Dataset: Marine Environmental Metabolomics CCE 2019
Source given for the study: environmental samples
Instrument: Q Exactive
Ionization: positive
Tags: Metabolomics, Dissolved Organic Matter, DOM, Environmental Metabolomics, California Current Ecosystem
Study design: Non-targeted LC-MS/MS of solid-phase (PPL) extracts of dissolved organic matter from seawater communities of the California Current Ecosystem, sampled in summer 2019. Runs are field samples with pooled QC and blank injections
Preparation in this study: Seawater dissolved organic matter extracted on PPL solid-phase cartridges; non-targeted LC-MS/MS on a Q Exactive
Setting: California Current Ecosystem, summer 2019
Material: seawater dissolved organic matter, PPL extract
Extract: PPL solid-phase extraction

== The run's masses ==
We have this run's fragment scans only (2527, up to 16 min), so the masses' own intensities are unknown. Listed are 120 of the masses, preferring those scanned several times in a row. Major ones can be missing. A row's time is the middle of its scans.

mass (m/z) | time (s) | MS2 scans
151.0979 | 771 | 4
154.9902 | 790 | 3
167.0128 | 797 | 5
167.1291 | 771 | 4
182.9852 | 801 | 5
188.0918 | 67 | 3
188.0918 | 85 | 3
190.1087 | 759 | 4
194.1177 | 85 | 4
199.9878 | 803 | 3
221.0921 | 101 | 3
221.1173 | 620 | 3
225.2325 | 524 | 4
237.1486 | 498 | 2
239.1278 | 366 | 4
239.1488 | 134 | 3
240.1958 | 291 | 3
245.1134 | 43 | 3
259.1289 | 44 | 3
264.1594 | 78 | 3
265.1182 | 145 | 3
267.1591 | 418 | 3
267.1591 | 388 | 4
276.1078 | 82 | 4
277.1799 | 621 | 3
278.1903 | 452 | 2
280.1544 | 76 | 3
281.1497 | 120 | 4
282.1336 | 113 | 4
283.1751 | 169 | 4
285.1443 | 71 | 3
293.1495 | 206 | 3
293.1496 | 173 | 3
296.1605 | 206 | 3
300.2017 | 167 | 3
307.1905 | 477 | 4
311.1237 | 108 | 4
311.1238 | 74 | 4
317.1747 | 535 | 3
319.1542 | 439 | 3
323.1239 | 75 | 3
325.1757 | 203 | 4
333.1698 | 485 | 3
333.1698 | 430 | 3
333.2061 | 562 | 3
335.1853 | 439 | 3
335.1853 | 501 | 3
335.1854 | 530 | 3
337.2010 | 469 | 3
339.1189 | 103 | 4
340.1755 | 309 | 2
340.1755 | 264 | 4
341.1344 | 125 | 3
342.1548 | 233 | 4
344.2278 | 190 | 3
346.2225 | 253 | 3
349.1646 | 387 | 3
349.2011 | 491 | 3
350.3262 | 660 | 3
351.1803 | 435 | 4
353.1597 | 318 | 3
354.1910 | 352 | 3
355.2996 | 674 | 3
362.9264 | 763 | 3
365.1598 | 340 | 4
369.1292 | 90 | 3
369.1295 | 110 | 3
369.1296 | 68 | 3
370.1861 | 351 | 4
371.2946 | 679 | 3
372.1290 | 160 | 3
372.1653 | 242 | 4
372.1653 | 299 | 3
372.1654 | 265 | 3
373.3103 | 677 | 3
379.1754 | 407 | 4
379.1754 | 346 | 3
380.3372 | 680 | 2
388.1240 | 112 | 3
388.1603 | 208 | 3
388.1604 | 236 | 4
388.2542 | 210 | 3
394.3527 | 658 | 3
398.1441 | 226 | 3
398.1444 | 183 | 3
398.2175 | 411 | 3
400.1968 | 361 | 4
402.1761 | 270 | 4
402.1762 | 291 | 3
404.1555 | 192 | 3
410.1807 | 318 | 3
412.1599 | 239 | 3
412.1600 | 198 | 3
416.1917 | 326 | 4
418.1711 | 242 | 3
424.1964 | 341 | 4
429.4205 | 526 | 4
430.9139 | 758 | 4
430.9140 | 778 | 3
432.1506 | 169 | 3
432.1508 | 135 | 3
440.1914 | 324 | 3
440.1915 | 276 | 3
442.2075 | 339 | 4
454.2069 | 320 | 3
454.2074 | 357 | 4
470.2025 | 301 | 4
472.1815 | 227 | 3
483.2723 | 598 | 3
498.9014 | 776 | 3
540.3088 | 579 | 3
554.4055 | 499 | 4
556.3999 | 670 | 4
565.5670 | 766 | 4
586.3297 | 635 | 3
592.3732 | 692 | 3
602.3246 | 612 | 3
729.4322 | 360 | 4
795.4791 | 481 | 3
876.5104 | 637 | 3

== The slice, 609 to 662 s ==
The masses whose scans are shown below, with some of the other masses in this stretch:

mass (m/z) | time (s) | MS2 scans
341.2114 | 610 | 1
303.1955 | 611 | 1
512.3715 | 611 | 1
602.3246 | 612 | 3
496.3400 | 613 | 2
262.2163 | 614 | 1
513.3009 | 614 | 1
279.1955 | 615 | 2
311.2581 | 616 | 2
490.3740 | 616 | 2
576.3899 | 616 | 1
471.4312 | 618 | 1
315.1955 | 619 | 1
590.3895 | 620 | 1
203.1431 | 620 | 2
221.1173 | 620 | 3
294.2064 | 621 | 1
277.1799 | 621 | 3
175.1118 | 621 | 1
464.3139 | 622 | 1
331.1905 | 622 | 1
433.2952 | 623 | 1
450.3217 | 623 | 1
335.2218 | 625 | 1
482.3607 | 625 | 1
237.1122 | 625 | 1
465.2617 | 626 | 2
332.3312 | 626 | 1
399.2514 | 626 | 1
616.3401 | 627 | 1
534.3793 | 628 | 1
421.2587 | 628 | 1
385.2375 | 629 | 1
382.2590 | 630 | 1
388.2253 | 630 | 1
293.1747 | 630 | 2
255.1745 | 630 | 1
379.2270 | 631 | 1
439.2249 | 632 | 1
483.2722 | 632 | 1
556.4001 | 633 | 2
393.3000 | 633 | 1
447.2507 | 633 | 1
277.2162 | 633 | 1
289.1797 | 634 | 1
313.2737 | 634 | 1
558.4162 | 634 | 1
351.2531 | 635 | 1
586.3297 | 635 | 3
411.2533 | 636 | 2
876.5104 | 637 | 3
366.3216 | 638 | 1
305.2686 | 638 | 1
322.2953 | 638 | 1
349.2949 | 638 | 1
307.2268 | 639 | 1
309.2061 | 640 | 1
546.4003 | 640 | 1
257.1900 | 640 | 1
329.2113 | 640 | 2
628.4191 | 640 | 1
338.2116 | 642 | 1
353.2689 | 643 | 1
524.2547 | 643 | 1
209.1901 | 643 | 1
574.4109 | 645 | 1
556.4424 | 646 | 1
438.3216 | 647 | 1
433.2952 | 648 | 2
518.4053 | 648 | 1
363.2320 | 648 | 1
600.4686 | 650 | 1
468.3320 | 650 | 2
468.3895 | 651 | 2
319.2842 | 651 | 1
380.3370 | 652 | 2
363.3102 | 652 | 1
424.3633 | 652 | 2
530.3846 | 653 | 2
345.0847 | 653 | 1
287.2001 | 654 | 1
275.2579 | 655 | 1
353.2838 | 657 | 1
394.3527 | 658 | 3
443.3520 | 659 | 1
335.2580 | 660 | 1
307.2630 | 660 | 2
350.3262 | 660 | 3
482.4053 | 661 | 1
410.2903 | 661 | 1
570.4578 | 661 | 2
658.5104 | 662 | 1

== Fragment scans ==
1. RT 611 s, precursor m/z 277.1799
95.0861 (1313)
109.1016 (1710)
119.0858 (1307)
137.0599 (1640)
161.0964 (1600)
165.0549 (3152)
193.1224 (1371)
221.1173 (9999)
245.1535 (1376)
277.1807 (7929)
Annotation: Composition C17H25O3+; not identified further.
Peaks: 277.1807 precursor; 245.1535 C16H21O2+ (CH4O lost); 221.1173 C13H17O3+ (C4H8 lost); 193.1224 C12H17O2+ (C5H8O lost); 165.0549 C9H9O3+; 161.0964 C11H13O+; 137.0599 C8H9O2+; 119.0858 C9H11+; 109.1016 C8H13+; 95.0861 C7H11+

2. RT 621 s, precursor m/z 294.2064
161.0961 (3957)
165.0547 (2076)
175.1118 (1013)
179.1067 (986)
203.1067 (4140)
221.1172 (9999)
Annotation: Composition C17H28NO3+; not identified further. Likely class: Benzene and substituted derivatives.
Peaks: 221.1172 C13H17O3+ (C4H11N lost); 179.1067 C11H15O2+; 175.1118 C12H15O+; 165.0547 C9H9O3+; 161.0961 C11H13O+

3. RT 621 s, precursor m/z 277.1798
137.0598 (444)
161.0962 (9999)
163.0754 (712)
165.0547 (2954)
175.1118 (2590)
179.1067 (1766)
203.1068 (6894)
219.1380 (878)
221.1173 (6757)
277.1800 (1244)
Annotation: Composition C17H25O3+; not identified further.
Peaks: 277.1800 precursor; 221.1173 C13H17O3+ (C4H8 lost); 219.1380 C14H19O2+ (C3H6O lost); 203.1068 C13H15O2+ (C4H10O lost); 179.1067 C11H15O2+ (C6H10O lost); 175.1118 C12H15O+; 165.0547 C9H9O3+; 163.0754 C10H11O2+; 161.0962 C11H13O+; 137.0598 C8H9O2+

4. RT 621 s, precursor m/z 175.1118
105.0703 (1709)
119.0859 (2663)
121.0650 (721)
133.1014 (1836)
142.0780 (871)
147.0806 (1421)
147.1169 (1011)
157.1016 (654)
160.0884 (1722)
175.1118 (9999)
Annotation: Composition C12H15O+; not identified further.
Peaks: 175.1118 precursor; 160.0884 C11H12O+•; 157.1016 C12H13+ (H2O lost); 147.1169 C11H15+ (CO lost); 147.0806 C10H11O+ (C2H4 lost); 142.0780 C11H10+•; 121.0650 C8H9O+ (C4H6 lost); 119.0859 C9H11+ (C3H4O lost); 105.0703 C8H9+ (C4H6O lost)

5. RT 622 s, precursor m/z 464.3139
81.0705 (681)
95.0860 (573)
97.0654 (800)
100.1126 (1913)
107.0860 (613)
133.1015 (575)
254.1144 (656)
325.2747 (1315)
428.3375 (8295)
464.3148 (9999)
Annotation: Precursor loses HCl to 428.3375. Fragments with one fitting formula: 107.0860 C8H11+, 100.1126 C6H14N+, 97.0654 C6H9O+, 95.0860 C7H11+, 81.0705 C6H9+.

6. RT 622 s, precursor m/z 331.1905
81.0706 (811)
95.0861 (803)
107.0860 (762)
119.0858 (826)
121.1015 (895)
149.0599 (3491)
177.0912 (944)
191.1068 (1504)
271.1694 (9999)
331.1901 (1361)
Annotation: Composition C20H27O4+; not identified further.
Peaks: 331.1901 precursor; 271.1694 C18H23O2+ (C2H4O2 lost); 191.1068 C12H15O2+; 177.0912 C11H13O2+; 149.0599 C9H9O2+; 119.0858 C9H11+; 107.0860 C8H11+; 95.0861 C7H11+; 81.0706 C6H9+

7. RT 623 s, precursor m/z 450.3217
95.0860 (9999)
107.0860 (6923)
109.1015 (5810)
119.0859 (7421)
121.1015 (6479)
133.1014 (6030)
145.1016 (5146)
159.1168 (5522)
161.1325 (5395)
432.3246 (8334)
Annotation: C26H44NO5+; most likely C26H40O5 as [M+NH4]+. No structure assigned.
Peaks: 161.1325 C12H17+; 159.1168 C12H15+; 119.0859 C9H11+; 109.1015 C8H13+; 107.0860 C8H11+; 95.0860 C7H11+

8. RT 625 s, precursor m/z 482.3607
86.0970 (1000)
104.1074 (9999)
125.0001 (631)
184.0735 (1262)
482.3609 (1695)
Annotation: Probably LPC O-16:0, C24H52NO6P, as [M+H]+.
Peaks: 482.3609 precursor; 184.0735 C5H15NO4P+; 125.0001 C2H6O4P+; 104.1074 C5H14NO+; 86.0970 C5H12N+

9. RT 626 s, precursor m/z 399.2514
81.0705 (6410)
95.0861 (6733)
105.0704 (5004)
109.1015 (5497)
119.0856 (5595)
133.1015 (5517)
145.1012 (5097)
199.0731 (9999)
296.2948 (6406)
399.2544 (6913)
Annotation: Candidate ion formulas, none certain: C18H40O7P+ 0.70. The first would be C18H39O7P as [M+H]+. Under C18H40O7P+: assigned ions: 199.0731 C6H16O5P+, 119.0856 C9H11+, 109.1015 C8H13+, 105.0704 C8H9+, 95.0861 C7H11+, 81.0705 C6H9+.

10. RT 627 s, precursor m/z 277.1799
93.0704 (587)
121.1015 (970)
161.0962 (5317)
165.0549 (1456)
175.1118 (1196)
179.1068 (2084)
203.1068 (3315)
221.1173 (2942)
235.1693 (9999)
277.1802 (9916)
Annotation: Composition C17H25O3+; not identified further.
Peaks: 277.1802 precursor; 235.1693 C15H23O2+ (C2H2O lost); 221.1173 C13H17O3+ (C4H8 lost); 203.1068 C13H15O2+ (C4H10O lost); 179.1068 C11H15O2+ (C6H10O lost); 175.1118 C12H15O+; 165.0549 C9H9O3+; 161.0962 C11H13O+; 93.0704 C7H9+

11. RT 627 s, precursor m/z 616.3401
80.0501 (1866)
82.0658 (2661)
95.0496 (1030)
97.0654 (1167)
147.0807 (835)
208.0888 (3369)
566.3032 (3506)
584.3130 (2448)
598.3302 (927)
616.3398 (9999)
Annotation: Precursor loses H2O to 598.3302. Fragments with one fitting formula: 97.0654 C6H9O+, 95.0496 C6H7O+, 82.0658 C5H8N+, 80.0501 C5H6N+.

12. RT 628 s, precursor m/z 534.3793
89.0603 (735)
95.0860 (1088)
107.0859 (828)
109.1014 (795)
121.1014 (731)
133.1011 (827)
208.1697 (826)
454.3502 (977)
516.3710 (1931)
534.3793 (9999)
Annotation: C31H52NO6+; most likely C31H51NO6 as [M+H]+. No structure assigned.
Peaks: 534.3793 precursor; 516.3710 C31H50NO5+ (H2O lost); 208.1697 C13H22NO+; 109.1014 C8H13+; 107.0859 C8H11+; 95.0860 C7H11+

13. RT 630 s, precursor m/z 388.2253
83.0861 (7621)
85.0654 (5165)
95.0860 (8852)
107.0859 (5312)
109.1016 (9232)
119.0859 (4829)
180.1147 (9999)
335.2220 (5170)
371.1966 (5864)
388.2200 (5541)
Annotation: Fragments with one fitting formula: 119.0859 C9H11+, 109.1016 C8H13+, 107.0859 C8H11+, 95.0860 C7H11+, 85.0654 C5H9O+, 83.0861 C6H11+. Candidate ion formulas, none certain: C18H34N3O4S+ 0.34.

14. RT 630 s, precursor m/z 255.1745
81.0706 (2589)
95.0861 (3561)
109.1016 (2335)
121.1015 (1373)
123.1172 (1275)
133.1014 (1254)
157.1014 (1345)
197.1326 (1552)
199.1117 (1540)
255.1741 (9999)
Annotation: Composition C18H23O+; not identified further.
Peaks: 255.1741 precursor; 199.1117 C14H15O+ (C4H8 lost); 197.1326 C15H17+ (C3H6O lost); 157.1014 C12H13+ (C6H10O lost); 123.1172 C9H15+; 109.1016 C8H13+; 95.0861 C7H11+; 81.0706 C6H9+

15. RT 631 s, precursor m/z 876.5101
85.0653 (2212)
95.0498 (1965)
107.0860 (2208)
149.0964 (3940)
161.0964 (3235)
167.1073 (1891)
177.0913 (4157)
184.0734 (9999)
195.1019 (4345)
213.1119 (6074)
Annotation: Fragments with one fitting formula: 167.1073 C10H15O2+, 149.0964 C10H13O+, 107.0860 C8H11+, 95.0498 C6H7O+, 85.0653 C5H9O+.

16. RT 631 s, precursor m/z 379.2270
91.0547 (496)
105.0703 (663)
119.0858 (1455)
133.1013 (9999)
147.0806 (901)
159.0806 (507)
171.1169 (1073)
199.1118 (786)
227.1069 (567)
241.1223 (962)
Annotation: Composition C25H31O3+; not identified further.
Peaks: 241.1223 C16H17O2+; 227.1069 C15H15O2+; 199.1118 C14H15O+; 171.1169 C13H15+; 159.0806 C11H11O+; 147.0806 C10H11O+; 119.0858 C9H11+; 105.0703 C8H9+; 91.0547 C7H7+

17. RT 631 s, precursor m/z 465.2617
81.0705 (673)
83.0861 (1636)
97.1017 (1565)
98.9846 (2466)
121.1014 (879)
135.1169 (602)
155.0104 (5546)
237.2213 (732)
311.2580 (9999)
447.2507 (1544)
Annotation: Tentative composition C22H42O8P+.
Peaks: 447.2507 C22H40O7P+ (H2O lost); 311.2580 C19H35O3+; 237.2213 C16H29O+; 155.0104 C3H8O5P+; 135.1169 C10H15+; 98.9846 H4O4P+; 97.1017 C7H13+; 83.0861 C6H11+; 81.0705 C6H9+

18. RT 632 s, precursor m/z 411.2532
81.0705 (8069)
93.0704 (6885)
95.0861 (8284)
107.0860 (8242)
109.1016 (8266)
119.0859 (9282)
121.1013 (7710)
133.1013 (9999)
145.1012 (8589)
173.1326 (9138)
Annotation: Composition C26H35O4+; not identified further.
Peaks: 173.1326 C13H17+; 119.0859 C9H11+; 109.1016 C8H13+; 107.0860 C8H11+; 95.0861 C7H11+; 93.0704 C7H9+; 81.0705 C6H9+

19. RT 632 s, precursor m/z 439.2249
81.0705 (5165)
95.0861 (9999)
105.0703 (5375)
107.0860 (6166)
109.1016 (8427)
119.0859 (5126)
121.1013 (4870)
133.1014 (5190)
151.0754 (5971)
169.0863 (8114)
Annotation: Fragments with one fitting formula: 119.0859 C9H11+, 109.1016 C8H13+, 107.0860 C8H11+, 105.0703 C8H9+, 95.0861 C7H11+, 81.0705 C6H9+. Candidate ion formulas, none certain: C23H36O6P+ 0.21.

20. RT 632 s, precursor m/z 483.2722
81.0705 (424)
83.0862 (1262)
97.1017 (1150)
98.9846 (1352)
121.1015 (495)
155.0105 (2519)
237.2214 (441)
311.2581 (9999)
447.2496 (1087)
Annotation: C22H44O9P+; most likely C22H43O9P as [M+H]+. No structure assigned. Likely class: Glycerophospholipids.
Peaks: 311.2581 C19H35O3+; 237.2214 C16H29O+; 155.0105 C3H8O5P+; 98.9846 H4O4P+; 97.1017 C7H13+; 83.0862 C6H11+; 81.0705 C6H9+

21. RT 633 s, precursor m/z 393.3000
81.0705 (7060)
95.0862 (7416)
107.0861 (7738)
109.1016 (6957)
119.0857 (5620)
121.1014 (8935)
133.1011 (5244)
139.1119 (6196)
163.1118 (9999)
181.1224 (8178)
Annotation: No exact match. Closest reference: a known compound, CC1(C(=O)O)CCC2(C)CCC3(C)C(=C2C1)CC(=O)C1C2(C)CCC(=O)C(C)(C)C2CCC13C ([M+H]+ 469.3312), shifted by -76.0313 (-C6H4). So [M+H]+ of C24H40O4. The scaffold is a hypothesis.
Peaks: 163.1118 C11H15O+; 139.1119 C9H15O+; 119.0857 C9H11+; 109.1016 C8H13+; 107.0861 C8H11+; 95.0862 C7H11+; 81.0705 C6H9+

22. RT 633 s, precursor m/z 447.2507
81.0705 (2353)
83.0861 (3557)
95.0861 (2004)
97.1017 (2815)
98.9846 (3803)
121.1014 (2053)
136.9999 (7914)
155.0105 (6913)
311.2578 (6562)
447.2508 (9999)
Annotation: Elutes with scan 20, and together they fit one molecule, C22H43O9P, as [M+H]+ there and [M+H-2H2O]+ here. So this ion is probably C22H40O7P+.
Peaks: 447.2508 precursor; 311.2578 C19H35O3+; 155.0105 C3H8O5P+; 136.9999 C3H6O4P+; 98.9846 H4O4P+; 97.1017 C7H13+; 95.0861 C7H11+; 83.0861 C6H11+; 81.0705 C6H9+

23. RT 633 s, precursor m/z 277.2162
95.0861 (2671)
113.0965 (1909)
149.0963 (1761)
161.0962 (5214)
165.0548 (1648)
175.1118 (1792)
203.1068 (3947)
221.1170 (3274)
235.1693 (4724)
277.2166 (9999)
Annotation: Composition C18H29O2+; not identified further.
Peaks: 277.2166 precursor; 235.1693 C15H23O2+ (C3H6 lost); 175.1118 C12H15O+; 161.0962 C11H13O+; 149.0963 C10H13O+; 113.0965 C7H13O+; 95.0861 C7H11+

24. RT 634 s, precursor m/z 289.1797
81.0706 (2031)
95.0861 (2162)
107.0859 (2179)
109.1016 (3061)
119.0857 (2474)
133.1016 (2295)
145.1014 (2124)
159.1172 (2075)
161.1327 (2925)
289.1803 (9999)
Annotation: Composition C18H25O3+; not identified further.
Peaks: 289.1803 precursor; 161.1327 C12H17+; 159.1172 C12H15+; 119.0857 C9H11+; 109.1016 C8H13+; 107.0859 C8H11+; 95.0861 C7H11+; 81.0706 C6H9+

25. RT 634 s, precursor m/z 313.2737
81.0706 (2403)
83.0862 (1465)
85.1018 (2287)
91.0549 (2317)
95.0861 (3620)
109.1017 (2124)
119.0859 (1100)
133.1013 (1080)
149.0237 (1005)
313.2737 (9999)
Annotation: Composition C19H37O3+; not identified further.
Peaks: 313.2737 precursor; 119.0859 C9H11+; 109.1017 C8H13+; 95.0861 C7H11+; 91.0549 C7H7+; 85.1018 C6H13+; 83.0862 C6H11+; 81.0706 C6H9+

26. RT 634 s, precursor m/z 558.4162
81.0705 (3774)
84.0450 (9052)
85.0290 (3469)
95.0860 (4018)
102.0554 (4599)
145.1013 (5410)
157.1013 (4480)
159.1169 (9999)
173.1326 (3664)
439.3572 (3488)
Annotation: Composition C34H56NO5+; not identified further.
Peaks: 439.3572 C30H47O2+; 173.1326 C13H17+; 159.1169 C12H15+; 157.1013 C12H13+; 102.0554 C4H8NO2+; 95.0860 C7H11+; 85.0290 C4H5O2+; 84.0450 C4H6NO+; 81.0705 C6H9+

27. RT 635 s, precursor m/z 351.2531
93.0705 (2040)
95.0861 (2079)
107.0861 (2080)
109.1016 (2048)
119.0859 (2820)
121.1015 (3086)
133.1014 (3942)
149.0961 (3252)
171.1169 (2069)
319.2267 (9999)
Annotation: C21H35O4+; most likely C21H34O4 as [M+H]+. No structure assigned.
Peaks: 319.2267 C20H31O3+ (CH4O lost); 171.1169 C13H15+; 149.0961 C10H13O+; 119.0859 C9H11+; 109.1016 C8H13+; 107.0861 C8H11+; 95.0861 C7H11+; 93.0705 C7H9+

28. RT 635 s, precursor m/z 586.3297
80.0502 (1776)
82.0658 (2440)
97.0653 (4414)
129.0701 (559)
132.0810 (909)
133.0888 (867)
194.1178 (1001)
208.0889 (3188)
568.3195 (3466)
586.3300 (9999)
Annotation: Precursor loses H2O to 568.3195. Fragments with one fitting formula: 132.0810 C9H10N+, 129.0701 C10H9+, 97.0653 C6H9O+, 82.0658 C5H8N+, 80.0502 C5H6N+. Candidate ion formulas, none certain: C35H44N3O5+ 0.09.

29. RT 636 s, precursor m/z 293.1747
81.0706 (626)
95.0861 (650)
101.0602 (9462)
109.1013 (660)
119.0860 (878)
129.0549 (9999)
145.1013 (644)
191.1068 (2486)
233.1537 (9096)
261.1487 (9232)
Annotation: C17H25O4+; most likely C17H24O4 as [M+H]+. No structure assigned.
Possible structures for C17H24O4 [M+H]+ (probability): COC(=O)CCCC(=O)c1cc(C(C)C)c(OC)cc1C: 0.11; methyl 5-(4-ethoxy-2,3,6-trimethylphenyl)-5-oxopentanoate, CCOc1cc(C)c(C(=O)CCCC(=O)OC)c(C)c1C: 0.06; other: 0.83
Peaks: 261.1487 C16H21O3+ (CH4O lost); 233.1537 C15H21O2+ (C2H4O2 lost); 191.1068 C12H15O2+; 129.0549 C6H9O3+; 119.0860 C9H11+; 109.1013 C8H13+; 101.0602 C5H9O2+; 95.0861 C7H11+; 81.0706 C6H9+

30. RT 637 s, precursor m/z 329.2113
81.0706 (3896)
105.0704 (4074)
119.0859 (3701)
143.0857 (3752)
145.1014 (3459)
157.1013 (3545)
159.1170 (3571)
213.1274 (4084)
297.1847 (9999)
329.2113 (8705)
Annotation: Composition C21H29O3+; not identified further.
Peaks: 329.2113 precursor; 297.1847 C20H25O2+ (CH4O lost); 213.1274 C15H17O+; 159.1170 C12H15+; 157.1013 C12H13+; 143.0857 C11H11+; 119.0859 C9H11+; 105.0704 C8H9+; 81.0706 C6H9+

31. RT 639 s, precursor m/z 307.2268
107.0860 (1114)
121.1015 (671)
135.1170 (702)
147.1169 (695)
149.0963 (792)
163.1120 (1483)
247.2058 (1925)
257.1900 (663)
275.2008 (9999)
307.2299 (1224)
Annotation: C19H31O3+; most likely C19H30O3 as [M+H]+. No structure assigned.
Peaks: 307.2299 precursor; 275.2008 C18H27O2+ (CH4O lost); 257.1900 C18H25O+; 247.2058 C17H27O+ (C2H4O2 lost); 163.1120 C11H15O+; 149.0963 C10H13O+; 147.1169 C11H15+; 135.1170 C10H15+; 107.0860 C8H11+

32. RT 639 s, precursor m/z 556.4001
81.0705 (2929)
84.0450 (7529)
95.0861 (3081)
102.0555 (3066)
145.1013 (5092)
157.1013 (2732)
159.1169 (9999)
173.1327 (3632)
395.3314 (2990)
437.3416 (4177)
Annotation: Composition C34H54NO5+; not identified further.
Peaks: 437.3416 C30H45O2+; 395.3314 C28H43O+; 173.1327 C13H17+; 159.1169 C12H15+; 157.1013 C12H13+; 102.0555 C4H8NO2+; 95.0861 C7H11+; 84.0450 C4H6NO+; 81.0705 C6H9+

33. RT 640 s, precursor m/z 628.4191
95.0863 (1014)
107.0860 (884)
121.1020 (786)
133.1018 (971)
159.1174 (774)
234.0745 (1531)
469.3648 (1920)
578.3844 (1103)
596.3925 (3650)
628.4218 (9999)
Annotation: Fragments with one fitting formula: 159.1174 C12H15+, 107.0860 C8H11+, 95.0863 C7H11+.

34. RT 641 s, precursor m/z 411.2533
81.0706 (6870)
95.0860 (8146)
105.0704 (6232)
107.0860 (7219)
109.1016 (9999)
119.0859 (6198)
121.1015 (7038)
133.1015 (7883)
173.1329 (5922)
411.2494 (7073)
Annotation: C26H35O4+; most likely C26H34O4 as [M+H]+. No structure assigned.
Peaks: 411.2494 precursor; 173.1329 C13H17+; 119.0859 C9H11+; 109.1016 C8H13+; 107.0860 C8H11+; 105.0704 C8H9+; 95.0860 C7H11+; 81.0706 C6H9+

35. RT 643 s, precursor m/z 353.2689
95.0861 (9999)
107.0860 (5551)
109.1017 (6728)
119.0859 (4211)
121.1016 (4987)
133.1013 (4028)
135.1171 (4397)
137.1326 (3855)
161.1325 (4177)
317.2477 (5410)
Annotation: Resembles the [M+H]+ spectrum of PGE1 alcohol (CCCCCC(O)C=CC1C(O)CC(=O)C1CCCCCCCO, m/z 341.2686); the precursor differs by +C. Likely C21H36O4, observed as [M+H]+. Treat the relationship as a lead only.
Peaks: 317.2477 C21H33O2+ (2 H2O lost); 161.1325 C12H17+; 135.1171 C10H15+; 119.0859 C9H11+; 109.1017 C8H13+; 107.0860 C8H11+; 95.0861 C7H11+

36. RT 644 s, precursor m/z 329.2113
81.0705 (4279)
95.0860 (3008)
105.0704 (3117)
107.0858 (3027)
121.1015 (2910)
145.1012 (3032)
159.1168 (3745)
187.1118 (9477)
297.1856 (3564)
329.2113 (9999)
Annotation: Composition C21H29O3+; not identified further.
Possible structures for C21H28O3 [M+H]+ (probability): methyl 7-oxodehydroabietate, COC(=O)C1(C)CCCC2(C)c3ccc(C(C)C)cc3C(=O)CC12: 0.06; C=CC1(C)C2C(=O)C=C3C(C)(CCC(=O)OC)C(C(=C)C)CCC321: 0.06; C=C1CC23CC1CCC2C1(C)CCCC(C)(C(=O)OC)C1=CC3=O: 0.03; C=CC12C=C(C)C(=O)C=C1C(C)(CCC(=O)OC)C(C(=C)C)CC2: 0.03; other: 0.82
Peaks: 329.2113 precursor; 297.1856 C20H25O2+ (CH4O lost); 187.1118 C13H15O+; 159.1168 C12H15+; 107.0858 C8H11+; 105.0704 C8H9+; 95.0860 C7H11+; 81.0705 C6H9+

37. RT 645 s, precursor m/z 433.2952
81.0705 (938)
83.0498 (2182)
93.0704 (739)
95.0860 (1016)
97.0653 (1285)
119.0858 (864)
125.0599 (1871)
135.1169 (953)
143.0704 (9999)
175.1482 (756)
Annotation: Composition C26H41O5+; not identified further.
Peaks: 175.1482 C13H19+; 143.0704 C7H11O3+; 135.1169 C10H15+; 125.0599 C7H9O2+; 119.0858 C9H11+; 97.0653 C6H9O+; 95.0860 C7H11+; 93.0704 C7H9+; 83.0498 C5H7O+; 81.0705 C6H9+

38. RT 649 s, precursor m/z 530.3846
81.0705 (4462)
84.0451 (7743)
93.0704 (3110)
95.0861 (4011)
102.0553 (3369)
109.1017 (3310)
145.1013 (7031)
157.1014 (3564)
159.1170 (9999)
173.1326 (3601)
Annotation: Composition C32H52NO5+; not identified further.
Peaks: 173.1326 C13H17+; 159.1170 C12H15+; 157.1014 C12H13+; 109.1017 C8H13+; 102.0553 C4H8NO2+; 95.0861 C7H11+; 93.0704 C7H9+; 84.0451 C4H6NO+; 81.0705 C6H9+

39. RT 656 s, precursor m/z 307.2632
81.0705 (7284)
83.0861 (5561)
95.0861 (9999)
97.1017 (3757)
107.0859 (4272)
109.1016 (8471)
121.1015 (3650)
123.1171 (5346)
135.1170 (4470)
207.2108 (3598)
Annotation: C20H35O2+; most likely C20H34O2 as [M+H]+. No structure assigned.
Peaks: 207.2108 C15H27+; 135.1170 C10H15+; 123.1171 C9H15+; 109.1016 C8H13+; 107.0859 C8H11+; 97.1017 C7H13+; 95.0861 C7H11+; 83.0861 C6H11+; 81.0705 C6H9+

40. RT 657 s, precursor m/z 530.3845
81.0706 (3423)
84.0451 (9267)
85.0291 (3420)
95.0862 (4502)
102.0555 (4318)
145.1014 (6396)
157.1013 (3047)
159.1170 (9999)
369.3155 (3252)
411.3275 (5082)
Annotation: Composition C32H52NO5+; not identified further.
Peaks: 411.3275 C28H43O2+; 369.3155 C26H41O+; 159.1170 C12H15+; 157.1013 C12H13+; 102.0555 C4H8NO2+; 95.0862 C7H11+; 85.0291 C4H5O2+; 84.0451 C4H6NO+; 81.0706 C6H9+

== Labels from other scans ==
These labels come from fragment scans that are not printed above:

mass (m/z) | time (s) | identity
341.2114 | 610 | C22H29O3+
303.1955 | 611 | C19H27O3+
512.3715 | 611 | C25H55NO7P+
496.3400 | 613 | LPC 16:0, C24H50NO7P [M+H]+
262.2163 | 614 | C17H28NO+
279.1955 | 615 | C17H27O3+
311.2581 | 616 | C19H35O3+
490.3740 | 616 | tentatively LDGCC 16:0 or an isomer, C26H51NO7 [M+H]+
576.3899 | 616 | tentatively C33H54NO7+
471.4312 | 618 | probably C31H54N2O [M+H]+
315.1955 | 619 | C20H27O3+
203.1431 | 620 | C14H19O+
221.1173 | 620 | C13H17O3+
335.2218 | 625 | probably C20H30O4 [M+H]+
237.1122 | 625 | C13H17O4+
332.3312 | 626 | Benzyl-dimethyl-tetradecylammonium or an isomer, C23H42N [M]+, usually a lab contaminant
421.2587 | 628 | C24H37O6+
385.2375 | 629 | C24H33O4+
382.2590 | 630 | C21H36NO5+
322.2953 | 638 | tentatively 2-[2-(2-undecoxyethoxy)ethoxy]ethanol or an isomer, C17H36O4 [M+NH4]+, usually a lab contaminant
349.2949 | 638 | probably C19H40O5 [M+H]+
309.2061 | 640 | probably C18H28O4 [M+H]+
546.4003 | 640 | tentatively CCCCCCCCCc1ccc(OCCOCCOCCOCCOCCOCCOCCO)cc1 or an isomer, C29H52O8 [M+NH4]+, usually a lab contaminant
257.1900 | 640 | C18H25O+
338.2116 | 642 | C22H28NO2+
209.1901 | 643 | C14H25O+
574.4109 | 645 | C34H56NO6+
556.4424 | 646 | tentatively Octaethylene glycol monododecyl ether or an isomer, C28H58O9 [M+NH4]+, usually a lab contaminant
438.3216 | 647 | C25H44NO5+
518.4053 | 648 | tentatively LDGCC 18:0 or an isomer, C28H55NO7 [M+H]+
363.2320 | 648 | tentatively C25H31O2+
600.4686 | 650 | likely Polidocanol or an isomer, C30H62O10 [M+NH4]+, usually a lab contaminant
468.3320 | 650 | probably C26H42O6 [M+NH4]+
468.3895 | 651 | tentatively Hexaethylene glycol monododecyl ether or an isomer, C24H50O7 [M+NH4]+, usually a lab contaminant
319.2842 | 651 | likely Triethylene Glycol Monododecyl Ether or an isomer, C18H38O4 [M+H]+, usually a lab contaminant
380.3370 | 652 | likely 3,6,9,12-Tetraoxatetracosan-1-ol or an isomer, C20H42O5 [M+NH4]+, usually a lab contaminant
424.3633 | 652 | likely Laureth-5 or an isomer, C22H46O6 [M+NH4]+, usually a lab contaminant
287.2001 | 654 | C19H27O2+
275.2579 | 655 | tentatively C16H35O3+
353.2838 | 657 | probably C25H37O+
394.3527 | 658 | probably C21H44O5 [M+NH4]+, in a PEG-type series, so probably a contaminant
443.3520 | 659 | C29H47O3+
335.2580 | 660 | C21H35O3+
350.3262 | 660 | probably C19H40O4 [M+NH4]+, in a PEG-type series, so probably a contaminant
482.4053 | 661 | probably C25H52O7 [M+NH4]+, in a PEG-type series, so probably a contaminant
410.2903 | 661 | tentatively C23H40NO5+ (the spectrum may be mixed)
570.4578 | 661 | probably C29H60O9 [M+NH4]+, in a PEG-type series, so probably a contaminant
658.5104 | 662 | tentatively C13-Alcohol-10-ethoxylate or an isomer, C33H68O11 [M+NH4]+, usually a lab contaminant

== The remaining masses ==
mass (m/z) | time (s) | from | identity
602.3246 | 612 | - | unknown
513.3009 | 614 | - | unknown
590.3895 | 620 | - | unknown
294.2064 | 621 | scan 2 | C17H28NO3+
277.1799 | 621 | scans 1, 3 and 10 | C17H25O3+
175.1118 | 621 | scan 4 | C12H15O+
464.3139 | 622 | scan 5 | unknown
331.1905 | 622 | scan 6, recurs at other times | C20H27O4+ (perhaps background, or a peak's tail)
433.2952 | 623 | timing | probably [M+H]+ of the molecule that gives 450.3217 (C26H40O5)
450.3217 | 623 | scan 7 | probably C26H40O5 [M+NH4]+
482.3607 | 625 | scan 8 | likely LPC O-16:0, C24H52NO6P [M+H]+
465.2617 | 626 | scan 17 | tentatively C22H42O8P+
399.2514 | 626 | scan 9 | unknown
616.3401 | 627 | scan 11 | unknown
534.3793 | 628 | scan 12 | probably C31H51NO6 [M+H]+
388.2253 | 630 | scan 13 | unknown
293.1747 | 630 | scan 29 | probably C17H24O4 [M+H]+
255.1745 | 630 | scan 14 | C18H23O+
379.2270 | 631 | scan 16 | C25H31O3+
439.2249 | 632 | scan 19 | unknown
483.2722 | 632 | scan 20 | probably C22H43O9P [M+H]+
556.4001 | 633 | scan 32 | C34H54NO5+
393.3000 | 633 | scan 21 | probably C24H40O4 [M+H]+
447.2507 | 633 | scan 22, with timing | probably [M+H-2H2O]+ of the molecule that gives 483.2722 (C22H43O9P)
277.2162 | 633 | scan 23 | C18H29O2+
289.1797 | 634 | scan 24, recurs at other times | C18H25O3+ (perhaps background, or a peak's tail)
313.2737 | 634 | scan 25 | C19H37O3+
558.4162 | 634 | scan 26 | C34H56NO5+
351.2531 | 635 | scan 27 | probably C21H34O4 [M+H]+
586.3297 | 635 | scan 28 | unknown
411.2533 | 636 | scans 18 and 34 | probably C26H34O4 [M+H]+
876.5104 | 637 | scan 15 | unknown
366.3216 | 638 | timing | probably [M+NH4]+ of the molecule that gives 349.2949 (C19H40O5)
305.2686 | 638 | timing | probably [M+H]+ of the molecule that gives 322.2953 (tentatively 2-[2-(2-undecoxyethoxy)ethoxy]ethanol or an isomer), usually a lab contaminant
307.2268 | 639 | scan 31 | probably C19H30O3 [M+H]+
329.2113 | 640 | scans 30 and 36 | C21H29O3+
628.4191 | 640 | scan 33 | unknown
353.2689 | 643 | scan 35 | probably C21H36O4 [M+H]+
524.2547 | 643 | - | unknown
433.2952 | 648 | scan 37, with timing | probably [M+H-H2O]+ of the molecule that gives 468.3320 (C26H42O6)
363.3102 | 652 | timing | probably [M+H]+ of the molecule that gives 380.3370 (likely 3,6,9,12-Tetraoxatetracosan-1-ol or an isomer), usually a lab contaminant
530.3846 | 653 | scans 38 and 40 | C32H52NO5+
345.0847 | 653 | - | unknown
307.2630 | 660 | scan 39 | probably C20H34O2 [M+H]+

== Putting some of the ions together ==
- At 623 s, 2 masses probably come from one molecule, C26H40O5: 450.3217 [M+NH4]+ and 433.2952 [M+H]+.
- At 632 s, 2 masses probably come from one molecule, C22H43O9P: 483.2722 [M+H]+ and 447.2507 [M+H-2H2O]+.
- At 638 s, 2 masses probably come from one molecule, tentatively 2-[2-(2-undecoxyethoxy)ethoxy]ethanol or an isomer (C17H36O4), usually a lab contaminant: 322.2953 [M+NH4]+ and 305.2686 [M+H]+.
- At 638 s, 2 masses probably come from one molecule, C19H40O5: 349.2949 [M+H]+ and 366.3216 [M+NH4]+.
- At 650 s, 2 masses probably come from one molecule, C26H42O6: 468.3320 [M+NH4]+ and 433.2952 [M+H-H2O]+.
- At 652 s, 2 masses probably come from one molecule, likely 3,6,9,12-Tetraoxatetracosan-1-ol or an isomer (C20H42O5), usually a lab contaminant: 380.3370 [M+NH4]+ and 363.3102 [M+H]+.